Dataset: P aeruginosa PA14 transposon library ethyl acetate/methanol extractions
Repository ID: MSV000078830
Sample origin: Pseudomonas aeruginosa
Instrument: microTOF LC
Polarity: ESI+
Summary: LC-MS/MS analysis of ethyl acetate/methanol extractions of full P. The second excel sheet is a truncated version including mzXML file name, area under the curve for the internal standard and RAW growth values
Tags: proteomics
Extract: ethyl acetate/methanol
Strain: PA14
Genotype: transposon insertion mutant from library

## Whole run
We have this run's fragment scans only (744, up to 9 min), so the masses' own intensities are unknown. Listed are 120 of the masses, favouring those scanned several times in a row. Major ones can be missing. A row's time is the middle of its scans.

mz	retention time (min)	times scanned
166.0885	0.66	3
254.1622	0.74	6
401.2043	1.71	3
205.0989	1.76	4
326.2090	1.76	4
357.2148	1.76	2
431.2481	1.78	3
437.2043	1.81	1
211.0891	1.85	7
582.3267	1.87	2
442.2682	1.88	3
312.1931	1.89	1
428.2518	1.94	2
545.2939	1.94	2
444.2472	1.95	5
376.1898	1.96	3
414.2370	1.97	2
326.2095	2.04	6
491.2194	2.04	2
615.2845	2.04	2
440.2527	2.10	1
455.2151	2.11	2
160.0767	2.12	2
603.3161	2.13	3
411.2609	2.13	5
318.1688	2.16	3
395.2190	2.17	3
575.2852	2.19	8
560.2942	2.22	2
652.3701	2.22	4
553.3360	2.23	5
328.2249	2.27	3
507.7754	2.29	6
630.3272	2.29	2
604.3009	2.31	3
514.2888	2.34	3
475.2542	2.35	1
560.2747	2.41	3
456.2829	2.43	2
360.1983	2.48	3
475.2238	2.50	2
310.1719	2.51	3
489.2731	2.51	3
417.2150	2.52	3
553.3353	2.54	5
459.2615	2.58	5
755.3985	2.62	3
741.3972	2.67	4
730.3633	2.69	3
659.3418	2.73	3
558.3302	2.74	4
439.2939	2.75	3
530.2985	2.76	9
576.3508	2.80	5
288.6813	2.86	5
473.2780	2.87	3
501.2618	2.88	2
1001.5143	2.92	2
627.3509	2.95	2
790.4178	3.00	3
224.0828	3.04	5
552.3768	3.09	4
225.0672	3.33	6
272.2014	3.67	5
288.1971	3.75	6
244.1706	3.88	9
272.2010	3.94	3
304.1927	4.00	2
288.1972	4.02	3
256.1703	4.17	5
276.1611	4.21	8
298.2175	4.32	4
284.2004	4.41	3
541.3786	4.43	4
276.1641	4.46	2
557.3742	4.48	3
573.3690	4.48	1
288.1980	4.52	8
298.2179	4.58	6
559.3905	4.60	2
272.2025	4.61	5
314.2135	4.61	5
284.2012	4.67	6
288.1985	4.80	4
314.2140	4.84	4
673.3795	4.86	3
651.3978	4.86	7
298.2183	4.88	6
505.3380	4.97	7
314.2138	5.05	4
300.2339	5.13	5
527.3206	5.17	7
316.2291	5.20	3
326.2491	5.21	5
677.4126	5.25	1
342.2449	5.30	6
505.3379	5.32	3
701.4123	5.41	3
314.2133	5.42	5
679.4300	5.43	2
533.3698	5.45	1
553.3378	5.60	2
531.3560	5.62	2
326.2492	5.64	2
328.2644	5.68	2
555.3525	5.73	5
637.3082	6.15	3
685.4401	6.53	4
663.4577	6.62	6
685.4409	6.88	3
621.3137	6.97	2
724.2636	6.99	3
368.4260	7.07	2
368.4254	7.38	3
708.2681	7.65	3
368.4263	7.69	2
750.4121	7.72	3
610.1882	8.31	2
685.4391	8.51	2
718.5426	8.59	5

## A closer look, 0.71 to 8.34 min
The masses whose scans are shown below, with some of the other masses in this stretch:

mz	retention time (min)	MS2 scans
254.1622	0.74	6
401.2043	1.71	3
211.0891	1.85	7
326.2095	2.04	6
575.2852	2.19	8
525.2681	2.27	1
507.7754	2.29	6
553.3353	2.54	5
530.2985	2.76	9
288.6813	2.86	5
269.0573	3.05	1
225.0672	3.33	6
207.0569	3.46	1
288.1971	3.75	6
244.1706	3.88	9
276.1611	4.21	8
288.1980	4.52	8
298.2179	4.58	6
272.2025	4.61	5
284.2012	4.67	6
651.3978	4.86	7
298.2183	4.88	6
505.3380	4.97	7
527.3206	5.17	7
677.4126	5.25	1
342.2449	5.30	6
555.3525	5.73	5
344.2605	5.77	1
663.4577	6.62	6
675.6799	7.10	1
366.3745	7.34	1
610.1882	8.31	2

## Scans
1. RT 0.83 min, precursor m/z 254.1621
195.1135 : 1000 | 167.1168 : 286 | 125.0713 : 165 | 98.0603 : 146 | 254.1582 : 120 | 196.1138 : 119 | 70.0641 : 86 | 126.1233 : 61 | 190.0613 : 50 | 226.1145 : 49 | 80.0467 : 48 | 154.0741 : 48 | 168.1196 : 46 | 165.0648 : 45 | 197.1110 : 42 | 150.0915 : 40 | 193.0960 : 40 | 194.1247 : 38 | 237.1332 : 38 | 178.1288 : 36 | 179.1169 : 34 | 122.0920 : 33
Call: Tentatively Verpacamide A, NC(N)=NCCCC1NC(=O)C2CCCN2C1=O or a related isomer (C11H19N5O2, [M+H]+). Estimated probability 0.66. Likely class: Carboxylic acids and derivatives.
Annotated peaks: 70.0641 = C4H8N+ | 98.0603 = C5H8NO+ | 125.0713 = C6H9N2O+ | 165.0648 = C8H9N2O2+ | 167.1168 = C9H15N2O+ | 195.1135 = C10H15N2O2+ | 254.1582 = C11H20N5O2+ precursor

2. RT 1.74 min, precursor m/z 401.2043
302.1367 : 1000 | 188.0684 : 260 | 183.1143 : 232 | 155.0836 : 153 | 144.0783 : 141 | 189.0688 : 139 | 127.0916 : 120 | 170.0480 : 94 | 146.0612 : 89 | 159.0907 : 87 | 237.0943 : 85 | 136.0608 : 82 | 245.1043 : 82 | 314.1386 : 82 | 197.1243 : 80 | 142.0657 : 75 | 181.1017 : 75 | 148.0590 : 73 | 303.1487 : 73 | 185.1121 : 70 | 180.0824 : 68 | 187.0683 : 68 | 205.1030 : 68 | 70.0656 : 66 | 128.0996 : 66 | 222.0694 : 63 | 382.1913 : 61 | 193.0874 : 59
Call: Ion C17H29N4O7+, likely [M+H]+ of C17H28N4O7; structure open. Estimated probability 0.91. Likely class: Polypeptides. This scan alone may not settle the call.
Annotated peaks: 70.0656 = C4H8N+ | 136.0608 = C4H10NO4+ | 142.0657 = C10H8N+ | 146.0612 = C9H8NO+ | 159.0907 = C10H11N2+ | 180.0824 = C13H10N+ | 181.1017 = C14H13+ | 183.1143 = C9H15N2O2+ | 189.0688 = C15H9+ | 193.0874 = C11H13O3+ | 197.1243 = C5H17N4O4+ | 222.0694 = C6H12N3O6+ | 237.0943 = C9H17O7+ | 302.1367 = C12H20N3O6+
Possible structures for C17H28N4O7 [M+H]+ (probability): CC(C)C(N)C(=O)N1CCCC1C(=O)NCC(=O)NC(CCC(=O)O)C(=O)O (in silico) (0.18) | not listed (0.82)

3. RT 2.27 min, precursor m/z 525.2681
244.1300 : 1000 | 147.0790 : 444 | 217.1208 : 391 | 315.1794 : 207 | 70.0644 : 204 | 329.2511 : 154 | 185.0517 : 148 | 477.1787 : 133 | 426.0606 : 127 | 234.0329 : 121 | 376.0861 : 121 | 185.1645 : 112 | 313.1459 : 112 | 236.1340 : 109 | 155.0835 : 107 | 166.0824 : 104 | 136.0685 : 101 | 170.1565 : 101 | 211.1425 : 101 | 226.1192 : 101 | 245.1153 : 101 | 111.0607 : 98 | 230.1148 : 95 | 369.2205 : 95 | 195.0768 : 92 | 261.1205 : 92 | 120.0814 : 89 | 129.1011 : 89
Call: Ion C23H37N6O8+, likely [M+H]+ of C23H36N6O8; structure open. Estimated probability 0.80. Likely class: Polypeptides. This scan alone may not settle the call.
Annotated peaks: 70.0644 = C4H8N+ | 120.0814 = C8H10N+ | 129.1011 = C6H13N2O+ | 166.0824 = C4H12N3O4+ | 185.1645 = C10H21N2O+ | 195.0768 = C9H11N2O3+ | 226.1192 = C10H16N3O3+ | 236.1340 = C7H18N5O4+ | 244.1300 = C10H18N3O4+

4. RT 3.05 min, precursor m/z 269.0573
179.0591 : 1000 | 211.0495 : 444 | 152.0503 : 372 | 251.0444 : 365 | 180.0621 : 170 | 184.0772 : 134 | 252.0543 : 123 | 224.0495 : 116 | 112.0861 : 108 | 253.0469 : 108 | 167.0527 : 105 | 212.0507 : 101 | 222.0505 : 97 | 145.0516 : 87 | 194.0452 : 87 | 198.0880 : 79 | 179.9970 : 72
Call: Likely Phenazine-1,6-dicarboxylic acid, O=C(O)c1cccc2nc3c(C(=O)O)cccc3nc12 or a close isomer (C14H8N2O4, [M+H]+). Estimated probability 0.71.
Annotated peaks: 152.0503 = C11H6N+ | 179.0591 = C12H7N2+ | 211.0495 = C12H7N2O2+
Possible structures for C14H8N2O4 [M+H]+ (probability): Phenazine-1,6-dicarboxylic acid, O=C(O)c1cccc2nc3c(C(=O)O)cccc3nc12 (0.36) | phenazine-1,4-dicarboxylic acid, O=C(O)c1ccc(C(=O)O)c2nc3ccccc3nc12 (0.05) | phenazine-1,9-dicarboxylic acid, O=C(O)c1cccc2nc3cccc(C(=O)O)c3nc12 (0.04) | not listed (0.55)

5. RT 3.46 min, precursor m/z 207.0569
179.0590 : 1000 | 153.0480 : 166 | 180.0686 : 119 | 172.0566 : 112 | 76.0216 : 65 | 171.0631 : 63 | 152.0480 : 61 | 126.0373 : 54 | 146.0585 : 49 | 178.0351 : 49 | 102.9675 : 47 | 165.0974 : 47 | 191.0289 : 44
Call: Tentative composition C13H7N2O+. This scan alone may not settle the call. Estimated probability 0.52.
Annotated peaks: 152.0480 = C11H6N+ | 179.0590 = C12H7N2+
Possible structures for C13H8N2O2 [M+H-H2O]+ (probability): phenazine-1-carboxylic acid, O=C(O)c1cccc2nc3ccccc3nc12 (0.30) | phenazin-1-yl formate, O=COc1cccc2nc3ccccc3nc12 (0.04) | not listed (0.66)

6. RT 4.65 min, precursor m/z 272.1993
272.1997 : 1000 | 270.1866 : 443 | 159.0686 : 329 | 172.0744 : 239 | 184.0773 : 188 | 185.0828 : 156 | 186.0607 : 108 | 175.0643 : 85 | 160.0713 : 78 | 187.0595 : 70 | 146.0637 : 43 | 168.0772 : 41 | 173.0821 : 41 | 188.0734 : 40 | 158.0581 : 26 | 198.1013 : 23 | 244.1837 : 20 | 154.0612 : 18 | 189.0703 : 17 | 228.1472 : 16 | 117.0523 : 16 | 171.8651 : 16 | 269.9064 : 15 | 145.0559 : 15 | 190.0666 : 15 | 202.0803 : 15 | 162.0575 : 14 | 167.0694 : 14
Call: Ion C18H26NO+, likely [M+H]+ of C18H25NO; structure open.

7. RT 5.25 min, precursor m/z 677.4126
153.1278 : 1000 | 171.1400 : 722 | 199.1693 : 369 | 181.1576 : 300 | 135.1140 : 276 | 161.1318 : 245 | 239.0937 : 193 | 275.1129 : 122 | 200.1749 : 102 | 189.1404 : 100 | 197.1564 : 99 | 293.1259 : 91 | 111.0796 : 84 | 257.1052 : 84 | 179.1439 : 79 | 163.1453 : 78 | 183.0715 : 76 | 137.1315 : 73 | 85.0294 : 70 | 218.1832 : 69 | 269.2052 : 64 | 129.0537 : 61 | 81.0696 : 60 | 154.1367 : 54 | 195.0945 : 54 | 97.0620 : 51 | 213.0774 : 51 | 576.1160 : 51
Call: Tentative composition C34H61O13+. This scan alone may not settle the call. Estimated probability 0.72.
Annotated peaks: 81.0696 = C6H9+ | 85.0294 = C4H5O2+ | 111.0796 = C7H11O+ | 129.0537 = C6H9O3+ | 137.1315 = C10H17+ | 153.1278 = C10H17O+ | 161.1318 = C12H17+ | 179.1439 = C12H19O+ | 181.1576 = C12H21O+ | 199.1693 = C12H23O2+ | 213.0774 = C10H13O5+ | 239.0937 = C12H15O5+ | 275.1129 = C12H19O7+ | 293.1259 = C12H21O8+
Possible structures for C34H60O13 [M+H]+ (probability): CCCCCC=CCCC(CC(=O)OC(CCCCCCC)CC(=O)O)OC1OC(C)C(O)C(O)C1OC1OC(C)C(O)C(O)C1O (0.19) | CCCCCCC=CCC(CC(=O)O)OC(=O)CC(CCCCCCC)OC1OC(C)C(O)C(O)C1OC1OC(C)C(O)C(O)C1O (0.10) | not listed (0.71)

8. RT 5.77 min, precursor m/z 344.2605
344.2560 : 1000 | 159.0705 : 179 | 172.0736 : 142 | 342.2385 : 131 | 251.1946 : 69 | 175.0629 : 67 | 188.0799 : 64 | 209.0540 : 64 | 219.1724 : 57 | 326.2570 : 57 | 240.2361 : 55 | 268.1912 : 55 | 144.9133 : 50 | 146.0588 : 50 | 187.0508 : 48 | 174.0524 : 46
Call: Composition C22H34NO2+; not identified further. This scan alone may not settle the call.

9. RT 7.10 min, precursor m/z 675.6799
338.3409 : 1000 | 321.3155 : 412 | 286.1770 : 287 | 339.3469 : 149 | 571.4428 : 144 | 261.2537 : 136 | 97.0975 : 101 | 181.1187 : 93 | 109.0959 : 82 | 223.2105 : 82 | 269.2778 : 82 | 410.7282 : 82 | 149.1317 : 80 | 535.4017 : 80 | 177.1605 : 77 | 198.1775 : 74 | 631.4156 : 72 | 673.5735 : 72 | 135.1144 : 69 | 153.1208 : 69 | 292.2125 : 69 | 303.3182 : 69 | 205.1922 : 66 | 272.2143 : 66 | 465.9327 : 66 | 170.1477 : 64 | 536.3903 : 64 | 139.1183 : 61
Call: Composition C44H87N2O2+; not identified further. This scan alone may not settle the call. Estimated probability 0.92.
Annotated peaks: 135.1144 = C5H15N2O2+ | 149.1317 = C11H17+ | 177.1605 = C8H21N2O2+ | 205.1922 = C10H25N2O2+ | 261.2537 = C14H33N2O2+ | 321.3155 = C22H41O+ | 338.3409 = C22H44NO+

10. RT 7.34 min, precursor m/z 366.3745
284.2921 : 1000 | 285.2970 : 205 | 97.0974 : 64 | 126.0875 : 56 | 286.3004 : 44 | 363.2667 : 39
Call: Tentatively N-cyclohexyloctadecanamide, CCCCCCCCCCCCCCCCCC(=O)NC1CCCCC1 or a related isomer (C24H47NO, [M+H]+). Estimated probability 0.66.
Annotated peaks: 284.2921 = C18H38NO+

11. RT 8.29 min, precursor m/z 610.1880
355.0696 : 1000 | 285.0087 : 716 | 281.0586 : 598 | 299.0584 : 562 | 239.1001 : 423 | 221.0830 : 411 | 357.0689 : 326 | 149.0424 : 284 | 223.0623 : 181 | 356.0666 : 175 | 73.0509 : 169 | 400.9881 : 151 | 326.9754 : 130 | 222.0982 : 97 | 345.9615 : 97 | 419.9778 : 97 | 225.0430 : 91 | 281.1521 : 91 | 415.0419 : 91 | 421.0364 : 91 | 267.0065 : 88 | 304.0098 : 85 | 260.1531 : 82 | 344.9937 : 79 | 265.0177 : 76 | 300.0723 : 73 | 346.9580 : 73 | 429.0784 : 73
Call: Reads as siloxane background ion. This scan alone may not settle the call. Estimated probability 0.93.

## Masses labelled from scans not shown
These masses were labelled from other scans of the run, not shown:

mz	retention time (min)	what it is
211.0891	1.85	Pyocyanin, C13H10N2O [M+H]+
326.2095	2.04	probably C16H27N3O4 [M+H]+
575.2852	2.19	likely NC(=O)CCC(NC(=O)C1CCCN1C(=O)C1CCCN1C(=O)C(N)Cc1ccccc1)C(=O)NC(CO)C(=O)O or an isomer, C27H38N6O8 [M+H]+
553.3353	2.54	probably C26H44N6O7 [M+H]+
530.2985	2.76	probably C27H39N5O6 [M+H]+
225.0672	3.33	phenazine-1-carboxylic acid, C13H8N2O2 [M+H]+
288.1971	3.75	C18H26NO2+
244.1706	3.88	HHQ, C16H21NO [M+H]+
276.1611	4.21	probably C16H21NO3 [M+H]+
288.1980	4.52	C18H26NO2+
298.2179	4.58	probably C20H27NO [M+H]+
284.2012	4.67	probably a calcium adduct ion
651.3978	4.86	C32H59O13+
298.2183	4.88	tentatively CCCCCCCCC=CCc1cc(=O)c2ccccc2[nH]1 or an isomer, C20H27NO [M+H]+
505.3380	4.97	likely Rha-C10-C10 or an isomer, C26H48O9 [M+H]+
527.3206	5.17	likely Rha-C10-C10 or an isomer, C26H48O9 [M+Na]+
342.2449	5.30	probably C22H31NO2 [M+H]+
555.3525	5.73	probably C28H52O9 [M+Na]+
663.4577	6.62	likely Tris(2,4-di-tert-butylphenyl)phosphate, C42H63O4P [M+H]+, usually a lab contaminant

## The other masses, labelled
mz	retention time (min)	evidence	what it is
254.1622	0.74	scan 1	tentatively Verpacamide A or an isomer, C11H19N5O2 [M+H]+
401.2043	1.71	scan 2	probably C17H28N4O7 [M+H]+
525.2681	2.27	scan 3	probably C23H36N6O8 [M+H]+
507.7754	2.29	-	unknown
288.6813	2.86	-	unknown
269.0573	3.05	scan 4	likely Phenazine-1,6-dicarboxylic acid or an isomer, C14H8N2O4 [M+H]+
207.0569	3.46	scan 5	tentatively C13H7N2O+
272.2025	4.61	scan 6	probably C18H25NO [M+H]+
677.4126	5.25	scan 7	tentatively C34H61O13+
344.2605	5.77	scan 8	probably C22H34NO2+
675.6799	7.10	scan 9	probably C44H87N2O2+
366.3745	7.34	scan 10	tentatively N-cyclohexyloctadecanamide or an isomer, C24H47NO [M+H]+, usually a lab contaminant
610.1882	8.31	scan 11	probably a siloxane background ion